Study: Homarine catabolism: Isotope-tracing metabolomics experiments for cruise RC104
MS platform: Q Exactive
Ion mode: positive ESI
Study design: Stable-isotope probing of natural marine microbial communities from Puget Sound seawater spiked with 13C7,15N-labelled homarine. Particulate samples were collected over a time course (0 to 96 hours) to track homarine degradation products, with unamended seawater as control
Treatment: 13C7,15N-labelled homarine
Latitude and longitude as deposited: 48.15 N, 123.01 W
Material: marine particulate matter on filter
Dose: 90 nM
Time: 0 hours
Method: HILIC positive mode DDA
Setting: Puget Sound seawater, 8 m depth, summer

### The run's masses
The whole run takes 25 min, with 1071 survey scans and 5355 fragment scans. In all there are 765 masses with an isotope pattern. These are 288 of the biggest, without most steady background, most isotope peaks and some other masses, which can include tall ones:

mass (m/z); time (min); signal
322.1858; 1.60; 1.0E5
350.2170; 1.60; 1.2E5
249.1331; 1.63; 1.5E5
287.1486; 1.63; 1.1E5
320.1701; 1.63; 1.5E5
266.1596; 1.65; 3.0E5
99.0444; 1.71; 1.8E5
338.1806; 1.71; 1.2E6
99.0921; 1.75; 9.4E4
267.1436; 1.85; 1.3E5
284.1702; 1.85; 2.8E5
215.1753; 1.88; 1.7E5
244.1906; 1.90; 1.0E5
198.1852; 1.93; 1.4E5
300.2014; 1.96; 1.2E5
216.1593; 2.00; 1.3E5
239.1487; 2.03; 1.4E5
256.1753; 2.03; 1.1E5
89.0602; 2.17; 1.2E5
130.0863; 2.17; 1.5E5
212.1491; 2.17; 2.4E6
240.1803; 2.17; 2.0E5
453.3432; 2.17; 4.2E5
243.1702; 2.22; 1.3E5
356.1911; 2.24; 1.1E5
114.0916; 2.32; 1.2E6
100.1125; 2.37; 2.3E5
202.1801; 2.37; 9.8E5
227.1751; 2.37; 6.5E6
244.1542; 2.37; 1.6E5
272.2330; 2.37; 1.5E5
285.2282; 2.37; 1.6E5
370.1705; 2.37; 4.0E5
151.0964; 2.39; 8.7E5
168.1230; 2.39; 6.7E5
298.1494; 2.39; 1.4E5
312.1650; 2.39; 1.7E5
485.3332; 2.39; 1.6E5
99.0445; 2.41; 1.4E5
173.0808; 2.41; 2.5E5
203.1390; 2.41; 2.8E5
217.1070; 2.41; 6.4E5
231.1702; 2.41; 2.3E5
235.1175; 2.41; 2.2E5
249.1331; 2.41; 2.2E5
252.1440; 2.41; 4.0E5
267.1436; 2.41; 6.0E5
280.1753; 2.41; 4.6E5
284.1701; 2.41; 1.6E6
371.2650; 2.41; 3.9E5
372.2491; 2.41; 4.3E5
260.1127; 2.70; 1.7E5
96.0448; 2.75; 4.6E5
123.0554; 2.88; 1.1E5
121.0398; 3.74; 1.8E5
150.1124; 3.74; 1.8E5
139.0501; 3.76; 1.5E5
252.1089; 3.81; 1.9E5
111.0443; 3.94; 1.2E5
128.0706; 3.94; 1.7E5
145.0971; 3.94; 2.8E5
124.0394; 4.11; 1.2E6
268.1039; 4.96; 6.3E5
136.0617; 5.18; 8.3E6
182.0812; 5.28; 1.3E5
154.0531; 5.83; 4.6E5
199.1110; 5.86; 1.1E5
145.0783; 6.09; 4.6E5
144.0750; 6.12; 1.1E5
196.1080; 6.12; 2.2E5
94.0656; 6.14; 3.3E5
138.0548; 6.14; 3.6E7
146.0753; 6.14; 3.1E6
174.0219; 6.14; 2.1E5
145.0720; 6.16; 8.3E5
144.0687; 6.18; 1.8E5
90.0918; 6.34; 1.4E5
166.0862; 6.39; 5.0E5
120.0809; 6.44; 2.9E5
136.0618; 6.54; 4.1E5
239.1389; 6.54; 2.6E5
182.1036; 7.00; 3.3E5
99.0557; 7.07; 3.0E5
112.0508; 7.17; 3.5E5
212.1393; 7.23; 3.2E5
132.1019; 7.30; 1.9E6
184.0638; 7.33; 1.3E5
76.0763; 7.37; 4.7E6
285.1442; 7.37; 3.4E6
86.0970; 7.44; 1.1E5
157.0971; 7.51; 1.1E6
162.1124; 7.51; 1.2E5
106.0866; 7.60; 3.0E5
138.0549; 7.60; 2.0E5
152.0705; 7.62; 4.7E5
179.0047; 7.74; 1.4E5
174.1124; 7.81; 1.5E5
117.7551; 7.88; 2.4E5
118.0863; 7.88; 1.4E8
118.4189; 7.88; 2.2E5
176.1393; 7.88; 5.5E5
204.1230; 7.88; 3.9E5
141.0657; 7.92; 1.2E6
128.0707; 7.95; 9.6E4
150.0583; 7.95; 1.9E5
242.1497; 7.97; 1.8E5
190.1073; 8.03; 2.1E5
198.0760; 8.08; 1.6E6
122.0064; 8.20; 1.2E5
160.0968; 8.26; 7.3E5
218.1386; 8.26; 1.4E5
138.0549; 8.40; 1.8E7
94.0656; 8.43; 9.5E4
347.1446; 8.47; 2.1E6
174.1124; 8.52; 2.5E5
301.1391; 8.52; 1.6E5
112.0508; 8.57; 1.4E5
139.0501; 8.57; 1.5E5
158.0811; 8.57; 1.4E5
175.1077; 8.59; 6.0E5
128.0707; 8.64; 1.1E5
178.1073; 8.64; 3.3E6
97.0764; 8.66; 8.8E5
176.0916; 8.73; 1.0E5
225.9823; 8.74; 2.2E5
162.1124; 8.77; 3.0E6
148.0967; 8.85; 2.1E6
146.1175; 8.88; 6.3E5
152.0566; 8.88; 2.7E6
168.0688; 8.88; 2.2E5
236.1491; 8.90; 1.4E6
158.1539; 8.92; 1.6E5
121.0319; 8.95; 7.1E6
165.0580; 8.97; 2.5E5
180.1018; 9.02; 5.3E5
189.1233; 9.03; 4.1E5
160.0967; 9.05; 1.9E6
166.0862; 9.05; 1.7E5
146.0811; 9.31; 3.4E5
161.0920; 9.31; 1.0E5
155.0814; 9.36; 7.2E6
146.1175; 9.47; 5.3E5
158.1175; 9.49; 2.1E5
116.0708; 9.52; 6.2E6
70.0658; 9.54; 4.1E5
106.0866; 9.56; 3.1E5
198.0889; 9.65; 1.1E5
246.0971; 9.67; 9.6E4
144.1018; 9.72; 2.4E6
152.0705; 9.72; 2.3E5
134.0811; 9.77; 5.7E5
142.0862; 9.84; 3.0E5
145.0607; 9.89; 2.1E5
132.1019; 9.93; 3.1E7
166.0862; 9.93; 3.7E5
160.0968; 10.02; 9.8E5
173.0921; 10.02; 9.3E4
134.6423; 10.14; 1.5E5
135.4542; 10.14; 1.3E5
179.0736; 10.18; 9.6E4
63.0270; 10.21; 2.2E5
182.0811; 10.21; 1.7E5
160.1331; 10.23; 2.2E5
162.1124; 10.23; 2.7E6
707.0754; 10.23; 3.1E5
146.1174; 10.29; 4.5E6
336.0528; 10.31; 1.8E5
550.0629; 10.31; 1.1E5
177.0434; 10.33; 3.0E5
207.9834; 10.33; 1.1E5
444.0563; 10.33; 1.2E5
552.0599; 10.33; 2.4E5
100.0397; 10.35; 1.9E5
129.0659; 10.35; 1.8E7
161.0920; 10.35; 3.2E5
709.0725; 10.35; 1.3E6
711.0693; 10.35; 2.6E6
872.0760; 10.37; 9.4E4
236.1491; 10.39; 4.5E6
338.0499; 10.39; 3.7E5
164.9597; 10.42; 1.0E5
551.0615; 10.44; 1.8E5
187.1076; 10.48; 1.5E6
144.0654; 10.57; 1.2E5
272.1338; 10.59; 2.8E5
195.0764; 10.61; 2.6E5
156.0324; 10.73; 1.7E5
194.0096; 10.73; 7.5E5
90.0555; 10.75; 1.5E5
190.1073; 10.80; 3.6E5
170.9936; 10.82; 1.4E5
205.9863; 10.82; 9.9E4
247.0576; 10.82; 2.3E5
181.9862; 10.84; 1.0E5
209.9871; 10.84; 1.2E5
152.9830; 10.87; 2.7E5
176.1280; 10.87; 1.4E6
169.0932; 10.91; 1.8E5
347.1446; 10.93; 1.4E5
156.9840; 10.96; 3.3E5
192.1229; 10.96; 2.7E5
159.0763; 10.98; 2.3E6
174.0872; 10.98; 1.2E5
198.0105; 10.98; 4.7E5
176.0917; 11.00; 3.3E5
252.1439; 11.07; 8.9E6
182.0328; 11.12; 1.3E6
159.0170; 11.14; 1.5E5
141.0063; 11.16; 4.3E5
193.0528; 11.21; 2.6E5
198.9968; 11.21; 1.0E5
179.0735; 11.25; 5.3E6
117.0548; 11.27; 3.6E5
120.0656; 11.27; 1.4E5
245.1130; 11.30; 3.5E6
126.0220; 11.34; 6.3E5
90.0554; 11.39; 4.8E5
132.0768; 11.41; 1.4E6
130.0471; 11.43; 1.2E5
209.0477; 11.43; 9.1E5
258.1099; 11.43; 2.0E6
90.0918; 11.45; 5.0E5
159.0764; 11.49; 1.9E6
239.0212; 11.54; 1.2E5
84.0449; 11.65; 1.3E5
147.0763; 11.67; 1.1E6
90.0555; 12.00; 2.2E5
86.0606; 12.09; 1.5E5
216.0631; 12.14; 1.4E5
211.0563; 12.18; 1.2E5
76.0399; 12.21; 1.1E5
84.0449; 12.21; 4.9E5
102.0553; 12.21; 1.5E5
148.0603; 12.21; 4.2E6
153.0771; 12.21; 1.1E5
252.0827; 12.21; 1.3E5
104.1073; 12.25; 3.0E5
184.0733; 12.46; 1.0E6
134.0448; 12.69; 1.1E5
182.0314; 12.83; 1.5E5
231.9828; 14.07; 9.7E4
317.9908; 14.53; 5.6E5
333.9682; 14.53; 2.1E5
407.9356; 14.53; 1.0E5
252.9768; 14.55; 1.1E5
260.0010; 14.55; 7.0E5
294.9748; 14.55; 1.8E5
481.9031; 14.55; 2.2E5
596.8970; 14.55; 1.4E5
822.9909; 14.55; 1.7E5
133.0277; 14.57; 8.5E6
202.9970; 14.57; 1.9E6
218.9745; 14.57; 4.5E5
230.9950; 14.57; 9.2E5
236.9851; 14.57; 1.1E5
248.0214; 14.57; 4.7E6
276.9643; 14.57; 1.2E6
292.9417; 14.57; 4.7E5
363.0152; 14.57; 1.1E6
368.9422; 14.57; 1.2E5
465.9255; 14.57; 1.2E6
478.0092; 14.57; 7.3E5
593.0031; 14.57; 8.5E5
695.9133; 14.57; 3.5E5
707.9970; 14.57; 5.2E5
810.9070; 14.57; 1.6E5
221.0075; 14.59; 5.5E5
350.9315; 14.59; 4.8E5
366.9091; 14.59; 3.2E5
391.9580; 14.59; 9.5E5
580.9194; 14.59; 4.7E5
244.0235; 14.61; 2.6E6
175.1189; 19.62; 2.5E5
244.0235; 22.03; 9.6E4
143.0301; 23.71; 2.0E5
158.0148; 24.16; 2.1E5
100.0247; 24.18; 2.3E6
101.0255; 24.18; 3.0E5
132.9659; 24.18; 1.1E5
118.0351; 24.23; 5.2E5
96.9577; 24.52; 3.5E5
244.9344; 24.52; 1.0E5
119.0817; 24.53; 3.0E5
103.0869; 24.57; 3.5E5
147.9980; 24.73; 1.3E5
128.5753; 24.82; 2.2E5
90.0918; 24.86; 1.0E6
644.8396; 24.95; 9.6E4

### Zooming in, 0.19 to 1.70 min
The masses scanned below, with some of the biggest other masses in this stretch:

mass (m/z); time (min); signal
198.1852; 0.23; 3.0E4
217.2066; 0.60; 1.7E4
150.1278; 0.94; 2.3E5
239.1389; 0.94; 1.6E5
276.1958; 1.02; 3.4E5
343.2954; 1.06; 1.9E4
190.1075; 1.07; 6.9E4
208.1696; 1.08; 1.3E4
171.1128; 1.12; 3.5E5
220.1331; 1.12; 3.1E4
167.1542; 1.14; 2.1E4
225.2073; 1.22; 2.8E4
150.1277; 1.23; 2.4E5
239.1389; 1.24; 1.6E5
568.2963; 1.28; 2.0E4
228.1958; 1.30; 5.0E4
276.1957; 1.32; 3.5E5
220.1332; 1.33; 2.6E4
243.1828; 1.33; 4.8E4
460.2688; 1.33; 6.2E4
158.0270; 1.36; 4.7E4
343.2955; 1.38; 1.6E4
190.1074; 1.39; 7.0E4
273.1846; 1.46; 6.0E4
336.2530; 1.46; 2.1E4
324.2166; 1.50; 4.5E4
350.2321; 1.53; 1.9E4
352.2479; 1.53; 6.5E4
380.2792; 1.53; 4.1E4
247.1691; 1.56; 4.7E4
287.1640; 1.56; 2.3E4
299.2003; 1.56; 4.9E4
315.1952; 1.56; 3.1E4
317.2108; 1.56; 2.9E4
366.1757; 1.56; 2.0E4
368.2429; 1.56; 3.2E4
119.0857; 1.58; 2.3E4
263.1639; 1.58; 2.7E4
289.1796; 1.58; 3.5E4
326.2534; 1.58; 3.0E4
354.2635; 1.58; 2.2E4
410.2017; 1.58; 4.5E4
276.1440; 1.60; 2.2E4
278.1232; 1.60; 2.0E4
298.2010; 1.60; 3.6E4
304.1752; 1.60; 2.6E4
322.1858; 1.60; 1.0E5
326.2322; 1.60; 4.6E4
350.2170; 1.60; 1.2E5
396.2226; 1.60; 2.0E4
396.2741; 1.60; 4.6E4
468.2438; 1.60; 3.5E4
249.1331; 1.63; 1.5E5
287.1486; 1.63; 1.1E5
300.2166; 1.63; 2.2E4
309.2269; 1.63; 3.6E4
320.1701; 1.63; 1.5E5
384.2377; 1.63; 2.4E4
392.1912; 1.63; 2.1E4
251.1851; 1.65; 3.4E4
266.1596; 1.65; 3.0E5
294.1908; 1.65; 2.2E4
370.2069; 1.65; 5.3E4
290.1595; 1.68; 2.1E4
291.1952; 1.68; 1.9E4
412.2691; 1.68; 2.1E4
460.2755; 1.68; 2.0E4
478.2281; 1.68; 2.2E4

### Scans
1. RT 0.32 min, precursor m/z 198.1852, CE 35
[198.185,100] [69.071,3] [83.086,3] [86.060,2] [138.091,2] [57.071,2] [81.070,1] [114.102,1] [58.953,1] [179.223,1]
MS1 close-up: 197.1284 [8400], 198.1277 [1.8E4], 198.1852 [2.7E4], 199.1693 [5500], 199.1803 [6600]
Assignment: Ion formula C12H24NO+; adduct and structure open. Estimated probability 1.00.
Peak formulas, by exact mass: 57.071: C4H9+; 69.071: C5H9+; 81.070: C6H9+; 83.086: C6H11+; 86.060: C4H8NO+; 198.185: C12H24NO+ precursor
Chance of each structure for C12H23NO [M+H]+: Azacyclotridecan-2-one, O=C1CCCCCCCCCCCN1 0.08; 1-(dimethylamino)-3,7-dimethyloct-6-en-2-one, CC(C)=CCCC(C)C(=O)CN(C)C 0.03; none of these 0.89

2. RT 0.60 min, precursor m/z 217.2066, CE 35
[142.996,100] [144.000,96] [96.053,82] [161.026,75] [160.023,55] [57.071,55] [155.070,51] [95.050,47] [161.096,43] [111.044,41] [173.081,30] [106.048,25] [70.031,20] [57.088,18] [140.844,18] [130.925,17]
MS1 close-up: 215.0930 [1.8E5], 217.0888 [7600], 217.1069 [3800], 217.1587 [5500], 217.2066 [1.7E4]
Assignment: Unknown.

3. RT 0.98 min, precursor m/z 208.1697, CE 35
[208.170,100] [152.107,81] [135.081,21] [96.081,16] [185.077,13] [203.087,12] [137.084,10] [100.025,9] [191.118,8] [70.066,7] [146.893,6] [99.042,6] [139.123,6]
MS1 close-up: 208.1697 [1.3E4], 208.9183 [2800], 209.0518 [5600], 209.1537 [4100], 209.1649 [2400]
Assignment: Ion formula C13H22NO+; adduct and structure open. Estimated probability 0.98.
Peak formulas, by exact mass: 70.066: C4H8N+; 96.081: C6H10N+; 135.081: C9H11O+ loss of C4H11N; 137.084: C8H11NO+•; 152.107: C9H14NO+ loss of C4H8; 208.170: C13H22NO+ precursor
Chance of each structure for C13H21NO [M+H]+: 4-[2-(tert-butylamino)ethyl]-2-methylphenol, Cc1cc(CCNC(C)(C)C)ccc1O 0.13; 4-[3-(tert-butylamino)propyl]phenol, CC(C)(C)NCCCc1ccc(O)cc1 0.06; none of these 0.81

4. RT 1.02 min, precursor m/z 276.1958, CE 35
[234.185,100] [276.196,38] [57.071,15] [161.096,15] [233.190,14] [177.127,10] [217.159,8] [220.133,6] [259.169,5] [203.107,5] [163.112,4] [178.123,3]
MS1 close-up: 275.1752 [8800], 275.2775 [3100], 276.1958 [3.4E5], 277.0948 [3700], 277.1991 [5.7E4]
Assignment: Ion formula C17H26NO2+; adduct and structure open. Estimated probability 0.93.
Peak formulas, by exact mass: 57.071: C4H9+; 161.096: C11H13O+; 177.127: C12H17O+ loss of C5H9NO; 203.107: C13H15O2+ loss of C4H11N; 217.159: C15H21O+ loss of C2H5NO; 220.133: C13H18NO2+ loss of C4H8; 233.190: C16H25O+ loss of HNCO; 234.185: C15H24NO+ loss of C2H2O; 259.169: C17H23O2+ loss of NH3; 276.196: C17H26NO2+ precursor
Chance of each structure for C17H25NO2 [M+H]+: CC(C)(C)c1cc(C2CC(=O)N2)cc(C(C)(C)C)c1O (in silico) 0.10; 3-(3,5-ditert-butyl-2-hydroxyphenyl)prop-2-enamide, CC(C)(C)c1cc(C=CC(N)=O)c(O)c(C(C)(C)C)c1 0.03; none of these 0.87

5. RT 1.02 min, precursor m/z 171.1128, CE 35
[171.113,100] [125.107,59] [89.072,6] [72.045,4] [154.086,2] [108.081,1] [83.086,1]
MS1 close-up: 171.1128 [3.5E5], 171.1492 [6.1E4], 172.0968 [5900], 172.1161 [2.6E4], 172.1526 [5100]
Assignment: Ion C8H15N2O2+, likely [M+H]+ of C8H14N2O2; structure open. Estimated probability 0.85. Class: Carboxylic acids and derivatives.
Peak formulas, by exact mass: 72.045: C3H6NO+ loss of C5H9NO; 89.072: C3H9N2O+ loss of C5H6O; 125.107: C7H13N2+ loss of CH2O2; 171.113: C8H15N2O2+ precursor

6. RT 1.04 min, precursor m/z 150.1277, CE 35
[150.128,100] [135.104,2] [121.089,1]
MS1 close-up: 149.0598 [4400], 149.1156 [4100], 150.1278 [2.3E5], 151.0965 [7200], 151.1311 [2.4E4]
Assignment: Ion formula C10H16N+; adduct and structure open. Estimated probability 1.00.
Peak formulas, by exact mass: 121.089: C8H11N+•; 135.104: C9H13N+•; 150.128: C10H16N+ precursor

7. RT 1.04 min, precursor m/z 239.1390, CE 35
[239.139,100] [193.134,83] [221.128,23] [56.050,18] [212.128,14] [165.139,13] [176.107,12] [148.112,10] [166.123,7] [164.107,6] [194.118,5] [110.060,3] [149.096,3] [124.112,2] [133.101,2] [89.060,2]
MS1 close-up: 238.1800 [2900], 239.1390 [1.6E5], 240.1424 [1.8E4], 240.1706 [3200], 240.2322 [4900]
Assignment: Ion formula C12H19N2O3+; adduct and structure open. Estimated probability 0.98.
Peak formulas, by exact mass: 56.050: C3H6N+; 148.112: C10H14N+ loss of C2H5NO3; 164.107: C10H14NO+ loss of C2H5NO2; 165.139: C10H17N2+ loss of C2H2O3; 166.123: C10H16NO+ loss of C2H3NO2; 176.107: C11H14NO+ loss of CH5NO2; 193.134: C11H17N2O+ loss of CH2O2; 194.118: C11H16NO2+ loss of CH3NO; 212.128: C11H18NO3+ loss of HCN; 221.128: C12H17N2O2+ loss of H2O; 239.139: C12H19N2O3+ precursor

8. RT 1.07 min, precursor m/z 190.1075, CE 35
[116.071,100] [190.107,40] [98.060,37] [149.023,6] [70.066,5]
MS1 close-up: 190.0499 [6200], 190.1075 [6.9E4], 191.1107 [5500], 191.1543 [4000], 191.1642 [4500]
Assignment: Ion formula C8H16NO4+; adduct and structure open. Estimated probability 1.00.
Peak formulas, by exact mass: 70.066: C4H8N+; 98.060: C5H8NO+ loss of C3H8O3; 116.071: C5H10NO2+ loss of C3H6O2; 190.107: C8H16NO4+ precursor

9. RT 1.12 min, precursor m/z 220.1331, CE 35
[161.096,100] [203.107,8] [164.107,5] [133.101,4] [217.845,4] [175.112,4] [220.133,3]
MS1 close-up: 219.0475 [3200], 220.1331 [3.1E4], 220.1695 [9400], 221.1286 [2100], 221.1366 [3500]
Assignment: Ion formula C13H18NO2+; adduct and structure open. Estimated probability 0.98.
Peak formulas, by exact mass: 133.101: C10H13+ loss of C3H5NO2; 161.096: C11H13O+ loss of C2H5NO; 164.107: C10H14NO+ loss of C3H4O; 203.107: C13H15O2+ loss of NH3; 220.133: C13H18NO2+ precursor

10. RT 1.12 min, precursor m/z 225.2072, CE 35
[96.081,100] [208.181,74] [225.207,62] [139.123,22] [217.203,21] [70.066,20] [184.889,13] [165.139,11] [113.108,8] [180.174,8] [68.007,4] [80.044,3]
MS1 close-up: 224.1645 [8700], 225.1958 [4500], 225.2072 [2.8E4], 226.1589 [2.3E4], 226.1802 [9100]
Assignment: Ion C12H25N4+, likely [M+H]+ of C12H24N4; structure open. Estimated probability 0.91.
Peak formulas, by exact mass: 70.066: C4H8N+; 96.081: C6H10N+; 113.108: C6H13N2+; 139.123: C8H15N2+ loss of C4H10N2; 165.139: C10H17N2+ loss of C2H8N2; 208.181: C12H22N3+ loss of NH3; 225.207: C12H25N4+ precursor
Chance of each structure for C12H24N4 [M+H]+: CC1CC2NC(C)NC3NC(C)CC(N1)C23 0.14; 5,12-dimethyl-1,4,8,11-tetrazacyclotetradeca-4,11-diene, CC1=NCCNCCC(C)=NCCNCC1 0.10; CC1CC2NC(C)CC3NC(C)CC(N1)N32 0.04; none of these 0.72

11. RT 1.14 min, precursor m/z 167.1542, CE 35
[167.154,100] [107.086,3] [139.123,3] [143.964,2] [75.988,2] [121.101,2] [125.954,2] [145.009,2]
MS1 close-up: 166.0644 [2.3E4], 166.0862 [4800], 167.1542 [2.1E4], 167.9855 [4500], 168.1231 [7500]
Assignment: Ion formula C10H19N2+; adduct and structure open. Estimated probability 0.91.
Peak formulas, by exact mass: 107.086: C8H11+ loss of C2H8N2; 121.101: C9H13+ loss of CH6N2; 139.123: C8H15N2+ loss of C2H4; 167.154: C10H19N2+ precursor

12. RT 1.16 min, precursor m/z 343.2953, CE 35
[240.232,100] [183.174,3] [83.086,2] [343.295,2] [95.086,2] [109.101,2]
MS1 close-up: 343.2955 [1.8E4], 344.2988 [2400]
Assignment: Ion formula C19H39N2O3+; adduct and structure open. Estimated probability 1.00.
Peak formulas, by exact mass: 240.232: C15H30NO+; 343.295: C19H39N2O3+ precursor

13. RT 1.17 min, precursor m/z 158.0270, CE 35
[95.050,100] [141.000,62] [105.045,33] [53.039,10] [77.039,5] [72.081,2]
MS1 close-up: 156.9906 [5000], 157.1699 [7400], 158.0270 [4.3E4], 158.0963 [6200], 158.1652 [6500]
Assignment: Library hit: Benzenesulfonamide; C6H7NO2S; [M+H]+; N=S(=O)(O)c1ccccc1.
Peak formulas, by exact mass: 53.039: C4H5+; 77.039: C6H5+ phenyl; 95.050: C6H7O+ loss of HNOS; 141.000: C6H5O2S+ loss of NH3

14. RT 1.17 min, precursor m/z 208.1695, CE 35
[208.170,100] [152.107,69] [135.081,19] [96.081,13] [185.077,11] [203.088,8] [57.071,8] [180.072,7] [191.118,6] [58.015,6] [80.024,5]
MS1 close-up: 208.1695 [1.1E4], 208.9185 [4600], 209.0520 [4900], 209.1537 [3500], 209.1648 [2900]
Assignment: Ion formula C13H22NO+; adduct and structure open. Estimated probability 0.98.
Peak formulas, by exact mass: 57.071: C4H9+; 96.081: C6H10N+; 135.081: C9H11O+ loss of C4H11N; 152.107: C9H14NO+ loss of C4H8; 208.170: C13H22NO+ precursor
Chance of each structure for C13H21NO [M+H]+: 4-[2-(tert-butylamino)ethyl]-2-methylphenol, Cc1cc(CCNC(C)(C)C)ccc1O 0.13; 4-[3-(tert-butylamino)propyl]phenol, CC(C)(C)NCCCc1ccc(O)cc1 0.06; none of these 0.81

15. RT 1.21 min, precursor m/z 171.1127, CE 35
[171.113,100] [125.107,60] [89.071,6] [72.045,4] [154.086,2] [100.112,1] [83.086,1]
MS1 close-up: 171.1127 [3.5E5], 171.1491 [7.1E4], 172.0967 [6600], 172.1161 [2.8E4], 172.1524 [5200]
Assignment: Ion C8H15N2O2+, likely [M+H]+ of C8H14N2O2; structure open. Estimated probability 0.85.
Peak formulas, by exact mass: 72.045: C3H6NO+ loss of C5H9NO; 89.071: C3H9N2O+ loss of C5H6O; 125.107: C7H13N2+ loss of CH2O2; 171.113: C8H15N2O2+ precursor

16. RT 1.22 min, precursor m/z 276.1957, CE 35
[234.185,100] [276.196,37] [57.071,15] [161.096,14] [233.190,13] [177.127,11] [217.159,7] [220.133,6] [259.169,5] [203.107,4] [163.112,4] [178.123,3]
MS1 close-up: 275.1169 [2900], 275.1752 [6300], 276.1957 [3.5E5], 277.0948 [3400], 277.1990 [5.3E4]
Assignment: Ion formula C17H26NO2+; adduct and structure open. Estimated probability 0.93.
Peak formulas, by exact mass: 57.071: C4H9+; 161.096: C11H13O+; 177.127: C12H17O+ loss of C5H9NO; 203.107: C13H15O2+ loss of C4H11N; 217.159: C15H21O+ loss of C2H5NO; 220.133: C13H18NO2+ loss of C4H8; 233.190: C16H25O+ loss of HNCO; 234.185: C15H24NO+ loss of C2H2O; 259.169: C17H23O2+ loss of NH3; 276.196: C17H26NO2+ precursor
Chance of each structure for C17H25NO2 [M+H]+: CC(C)(C)c1cc(C2CC(=O)N2)cc(C(C)(C)C)c1O (in silico) 0.10; 3-(3,5-ditert-butyl-2-hydroxyphenyl)prop-2-enamide, CC(C)(C)c1cc(C=CC(N)=O)c(O)c(C(C)(C)C)c1 0.03; none of these 0.87

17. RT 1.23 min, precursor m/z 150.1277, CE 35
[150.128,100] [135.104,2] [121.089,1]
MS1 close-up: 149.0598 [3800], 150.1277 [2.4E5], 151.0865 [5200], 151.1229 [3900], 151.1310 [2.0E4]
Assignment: Ion formula C10H16N+; adduct and structure open. Estimated probability 1.00.
Peak formulas, by exact mass: 121.089: C8H11N+•; 135.104: C9H13N+•; 150.128: C10H16N+ precursor

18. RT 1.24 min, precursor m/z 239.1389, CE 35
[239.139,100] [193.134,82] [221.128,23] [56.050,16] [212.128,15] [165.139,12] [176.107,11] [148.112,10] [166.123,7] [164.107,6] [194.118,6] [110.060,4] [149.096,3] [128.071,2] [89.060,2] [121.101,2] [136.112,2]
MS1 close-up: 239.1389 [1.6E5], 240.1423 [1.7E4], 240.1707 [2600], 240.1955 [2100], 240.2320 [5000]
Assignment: Ion formula C12H19N2O3+; adduct and structure open. Estimated probability 0.98.
Peak formulas, by exact mass: 56.050: C3H6N+; 110.060: C6H8NO+; 148.112: C10H14N+ loss of C2H5NO3; 164.107: C10H14NO+ loss of C2H5NO2; 165.139: C10H17N2+ loss of C2H2O3; 166.123: C10H16NO+ loss of C2H3NO2; 176.107: C11H14NO+ loss of CH5NO2; 193.134: C11H17N2O+ loss of CH2O2; 194.118: C11H16NO2+ loss of CH3NO; 212.128: C11H18NO3+ loss of HCN; 221.128: C12H17N2O2+ loss of H2O; 239.139: C12H19N2O3+ precursor

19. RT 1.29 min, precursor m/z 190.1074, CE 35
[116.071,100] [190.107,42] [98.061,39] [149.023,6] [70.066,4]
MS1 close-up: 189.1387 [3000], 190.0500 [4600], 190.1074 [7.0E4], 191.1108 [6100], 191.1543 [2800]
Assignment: Ion formula C8H16NO4+; adduct and structure open. Estimated probability 1.00.
Peak formulas, by exact mass: 70.066: C4H8N+; 98.061: C5H8NO+ loss of C3H8O3; 116.071: C5H10NO2+ loss of C3H6O2; 190.107: C8H16NO4+ precursor

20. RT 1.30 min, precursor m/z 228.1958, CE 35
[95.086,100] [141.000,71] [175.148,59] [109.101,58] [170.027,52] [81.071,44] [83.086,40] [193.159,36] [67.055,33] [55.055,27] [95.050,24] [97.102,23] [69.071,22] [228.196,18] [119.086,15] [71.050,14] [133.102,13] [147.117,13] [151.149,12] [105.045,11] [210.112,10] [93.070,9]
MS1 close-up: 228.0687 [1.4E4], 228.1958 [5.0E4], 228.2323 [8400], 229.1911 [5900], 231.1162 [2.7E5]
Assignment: Ion formula C13H26NO2+; adduct and structure open. Estimated probability 1.00.
Peak formulas, by exact mass: 55.055: C4H7+; 67.055: C5H7+; 69.071: C5H9+; 71.050: C4H7O+; 81.071: C6H9+; 83.086: C6H11+; 93.070: C7H9+; 95.050: C6H7O+; 95.086: C7H11+; 97.102: C7H13+; 109.101: C8H13+; 119.086: C9H11+; 133.102: C10H13+; 147.117: C11H15+; 151.149: C11H19+ loss of C2H7NO2; 175.148: C13H19+ loss of 2 H2O + NH3; 193.159: C13H21O+ loss of H2O + NH3; 228.196: C13H26NO2+ precursor

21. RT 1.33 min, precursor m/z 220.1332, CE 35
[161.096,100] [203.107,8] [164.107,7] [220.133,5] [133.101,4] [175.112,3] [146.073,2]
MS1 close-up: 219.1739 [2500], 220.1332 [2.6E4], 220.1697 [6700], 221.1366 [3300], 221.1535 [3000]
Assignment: Ion formula C13H18NO2+; adduct and structure open. Estimated probability 0.98.
Peak formulas, by exact mass: 161.096: C11H13O+ loss of C2H5NO; 164.107: C10H14NO+ loss of C3H4O; 203.107: C13H15O2+ loss of NH3; 220.133: C13H18NO2+ precursor

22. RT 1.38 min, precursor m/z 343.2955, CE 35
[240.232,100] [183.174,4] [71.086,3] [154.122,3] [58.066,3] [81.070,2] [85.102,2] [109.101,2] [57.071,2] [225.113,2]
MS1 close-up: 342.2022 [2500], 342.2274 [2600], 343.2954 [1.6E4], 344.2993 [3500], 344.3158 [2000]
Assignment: Ion formula C19H39N2O3+; adduct and structure open. Estimated probability 1.00.
Peak formulas, by exact mass: 240.232: C15H30NO+

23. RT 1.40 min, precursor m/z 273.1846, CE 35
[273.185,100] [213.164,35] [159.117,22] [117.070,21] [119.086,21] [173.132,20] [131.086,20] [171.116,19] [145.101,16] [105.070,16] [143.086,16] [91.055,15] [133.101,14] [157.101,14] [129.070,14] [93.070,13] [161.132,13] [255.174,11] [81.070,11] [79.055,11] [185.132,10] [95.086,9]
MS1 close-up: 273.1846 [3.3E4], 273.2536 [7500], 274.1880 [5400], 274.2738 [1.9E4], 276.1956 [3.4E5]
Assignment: Ion formula C18H25O2+; adduct and structure open. Estimated probability 1.00.
Peak formulas, by exact mass: 79.055: C6H7+; 81.070: C6H9+; 91.055: C7H7+; 93.070: C7H9+; 95.086: C7H11+; 105.070: C8H9+; 117.070: C9H9+; 119.086: C9H11+; 129.070: C10H9+; 131.086: C10H11+; 133.101: C10H13+; 143.086: C11H11+; 145.101: C11H13+; 157.101: C12H13+; 159.117: C12H15+; 161.132: C12H17+; 171.116: C13H15+; 173.132: C13H17+; 185.132: C14H17+ loss of C4H8O2; 213.164: C16H21+ loss of C2H4O2; 255.174: C18H23O+ loss of H2O; 273.185: C18H25O2+ precursor

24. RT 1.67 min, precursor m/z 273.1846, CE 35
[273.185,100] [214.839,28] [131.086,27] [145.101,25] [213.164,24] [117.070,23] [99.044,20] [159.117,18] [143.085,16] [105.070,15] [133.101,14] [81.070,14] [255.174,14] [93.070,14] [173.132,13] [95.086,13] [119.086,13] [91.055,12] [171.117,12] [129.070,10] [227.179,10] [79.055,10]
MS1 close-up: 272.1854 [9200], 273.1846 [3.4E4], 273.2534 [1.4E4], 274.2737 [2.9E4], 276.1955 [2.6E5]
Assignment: Ion formula C18H25O2+; adduct and structure open. Estimated probability 0.98.
Peak formulas, by exact mass: 79.055: C6H7+; 81.070: C6H9+; 91.055: C7H7+; 93.070: C7H9+; 95.086: C7H11+; 99.044: C5H7O2+; 105.070: C8H9+; 117.070: C9H9+; 119.086: C9H11+; 129.070: C10H9+; 131.086: C10H11+; 133.101: C10H13+; 143.085: C11H11+; 145.101: C11H13+; 159.117: C12H15+; 171.117: C13H15+; 173.132: C13H17+; 213.164: C16H21+ loss of C2H4O2; 227.179: C17H23+ loss of CH2O2; 273.185: C18H25O2+ precursor

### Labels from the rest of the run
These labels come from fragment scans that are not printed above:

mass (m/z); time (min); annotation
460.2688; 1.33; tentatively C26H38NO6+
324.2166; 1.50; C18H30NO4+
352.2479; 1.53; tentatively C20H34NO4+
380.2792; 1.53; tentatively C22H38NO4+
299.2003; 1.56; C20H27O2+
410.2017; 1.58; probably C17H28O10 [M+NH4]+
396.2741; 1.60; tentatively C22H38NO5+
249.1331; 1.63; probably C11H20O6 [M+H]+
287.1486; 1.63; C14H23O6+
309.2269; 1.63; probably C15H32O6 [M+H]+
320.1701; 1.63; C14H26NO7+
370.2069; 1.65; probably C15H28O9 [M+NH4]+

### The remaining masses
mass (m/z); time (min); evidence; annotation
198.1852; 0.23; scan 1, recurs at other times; C12H24NO+ (perhaps background, or a peak's tail)
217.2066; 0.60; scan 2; no label
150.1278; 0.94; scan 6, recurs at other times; C10H16N+ (perhaps background, or a peak's tail)
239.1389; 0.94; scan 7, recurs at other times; C12H19N2O3+ (perhaps background, or a peak's tail)
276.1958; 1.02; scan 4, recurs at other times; C17H26NO2+ (perhaps background, or a peak's tail)
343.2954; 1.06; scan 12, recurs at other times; C19H39N2O3+ (perhaps background, or a peak's tail)
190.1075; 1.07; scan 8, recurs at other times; C8H16NO4+ (perhaps background, or a peak's tail)
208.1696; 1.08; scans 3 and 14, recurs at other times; C13H22NO+ (perhaps background, or a peak's tail)
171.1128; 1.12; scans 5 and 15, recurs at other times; probably C8H14N2O2 [M+H]+ (perhaps background, or a peak's tail)
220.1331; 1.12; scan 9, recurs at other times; C13H18NO2+ (perhaps background, or a peak's tail)
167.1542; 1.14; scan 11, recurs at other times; C10H19N2+ (perhaps background, or a peak's tail)
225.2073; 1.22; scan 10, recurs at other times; probably C12H24N4 [M+H]+ (perhaps background, or a peak's tail)
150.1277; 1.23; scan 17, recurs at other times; C10H16N+ (perhaps background, or a peak's tail)
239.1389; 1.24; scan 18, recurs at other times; C12H19N2O3+ (perhaps background, or a peak's tail)
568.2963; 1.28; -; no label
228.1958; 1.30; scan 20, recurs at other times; C13H26NO2+ (perhaps background, or a peak's tail)
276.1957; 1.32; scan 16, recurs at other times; C17H26NO2+ (perhaps background, or a peak's tail)
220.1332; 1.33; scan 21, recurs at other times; C13H18NO2+ (perhaps background, or a peak's tail)
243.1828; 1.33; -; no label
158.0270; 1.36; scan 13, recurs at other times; putatively Benzenesulfonamide, C6H7NO2S [M+H]+ (perhaps background, or a peak's tail)
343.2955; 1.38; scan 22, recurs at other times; C19H39N2O3+ (perhaps background, or a peak's tail)
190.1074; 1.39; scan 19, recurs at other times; C8H16NO4+ (perhaps background, or a peak's tail)
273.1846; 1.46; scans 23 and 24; C18H25O2+
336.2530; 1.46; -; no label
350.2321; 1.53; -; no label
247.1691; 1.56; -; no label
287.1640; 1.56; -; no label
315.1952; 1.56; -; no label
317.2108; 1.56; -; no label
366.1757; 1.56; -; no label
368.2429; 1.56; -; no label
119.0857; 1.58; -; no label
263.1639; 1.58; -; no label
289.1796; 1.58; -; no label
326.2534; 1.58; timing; probably [M+NH4]+ of the molecule that gives 309.2269 (C15H32O6)
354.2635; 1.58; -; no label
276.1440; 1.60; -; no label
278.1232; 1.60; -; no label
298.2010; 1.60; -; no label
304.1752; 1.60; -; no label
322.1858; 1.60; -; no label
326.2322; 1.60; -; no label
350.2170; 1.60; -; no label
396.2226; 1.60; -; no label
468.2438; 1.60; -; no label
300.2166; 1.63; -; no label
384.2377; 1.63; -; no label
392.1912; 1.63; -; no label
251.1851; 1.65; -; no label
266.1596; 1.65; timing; probably [M+NH4]+ of the molecule that gives 249.1331 (C11H20O6)
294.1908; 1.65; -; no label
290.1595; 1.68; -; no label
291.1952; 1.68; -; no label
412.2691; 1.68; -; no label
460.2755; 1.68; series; likely an ethoxylated polymer, one of a series with steps of C2H4O
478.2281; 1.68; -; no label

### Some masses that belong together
- At 1.63 min, 2 masses probably come from one molecule, C11H20O6: 249.1331 [M+H]+ and 266.1596 [M+NH4]+.
- At 1.63 min, 2 masses probably come from one molecule, C15H32O6: 309.2269 [M+H]+ and 326.2534 [M+NH4]+.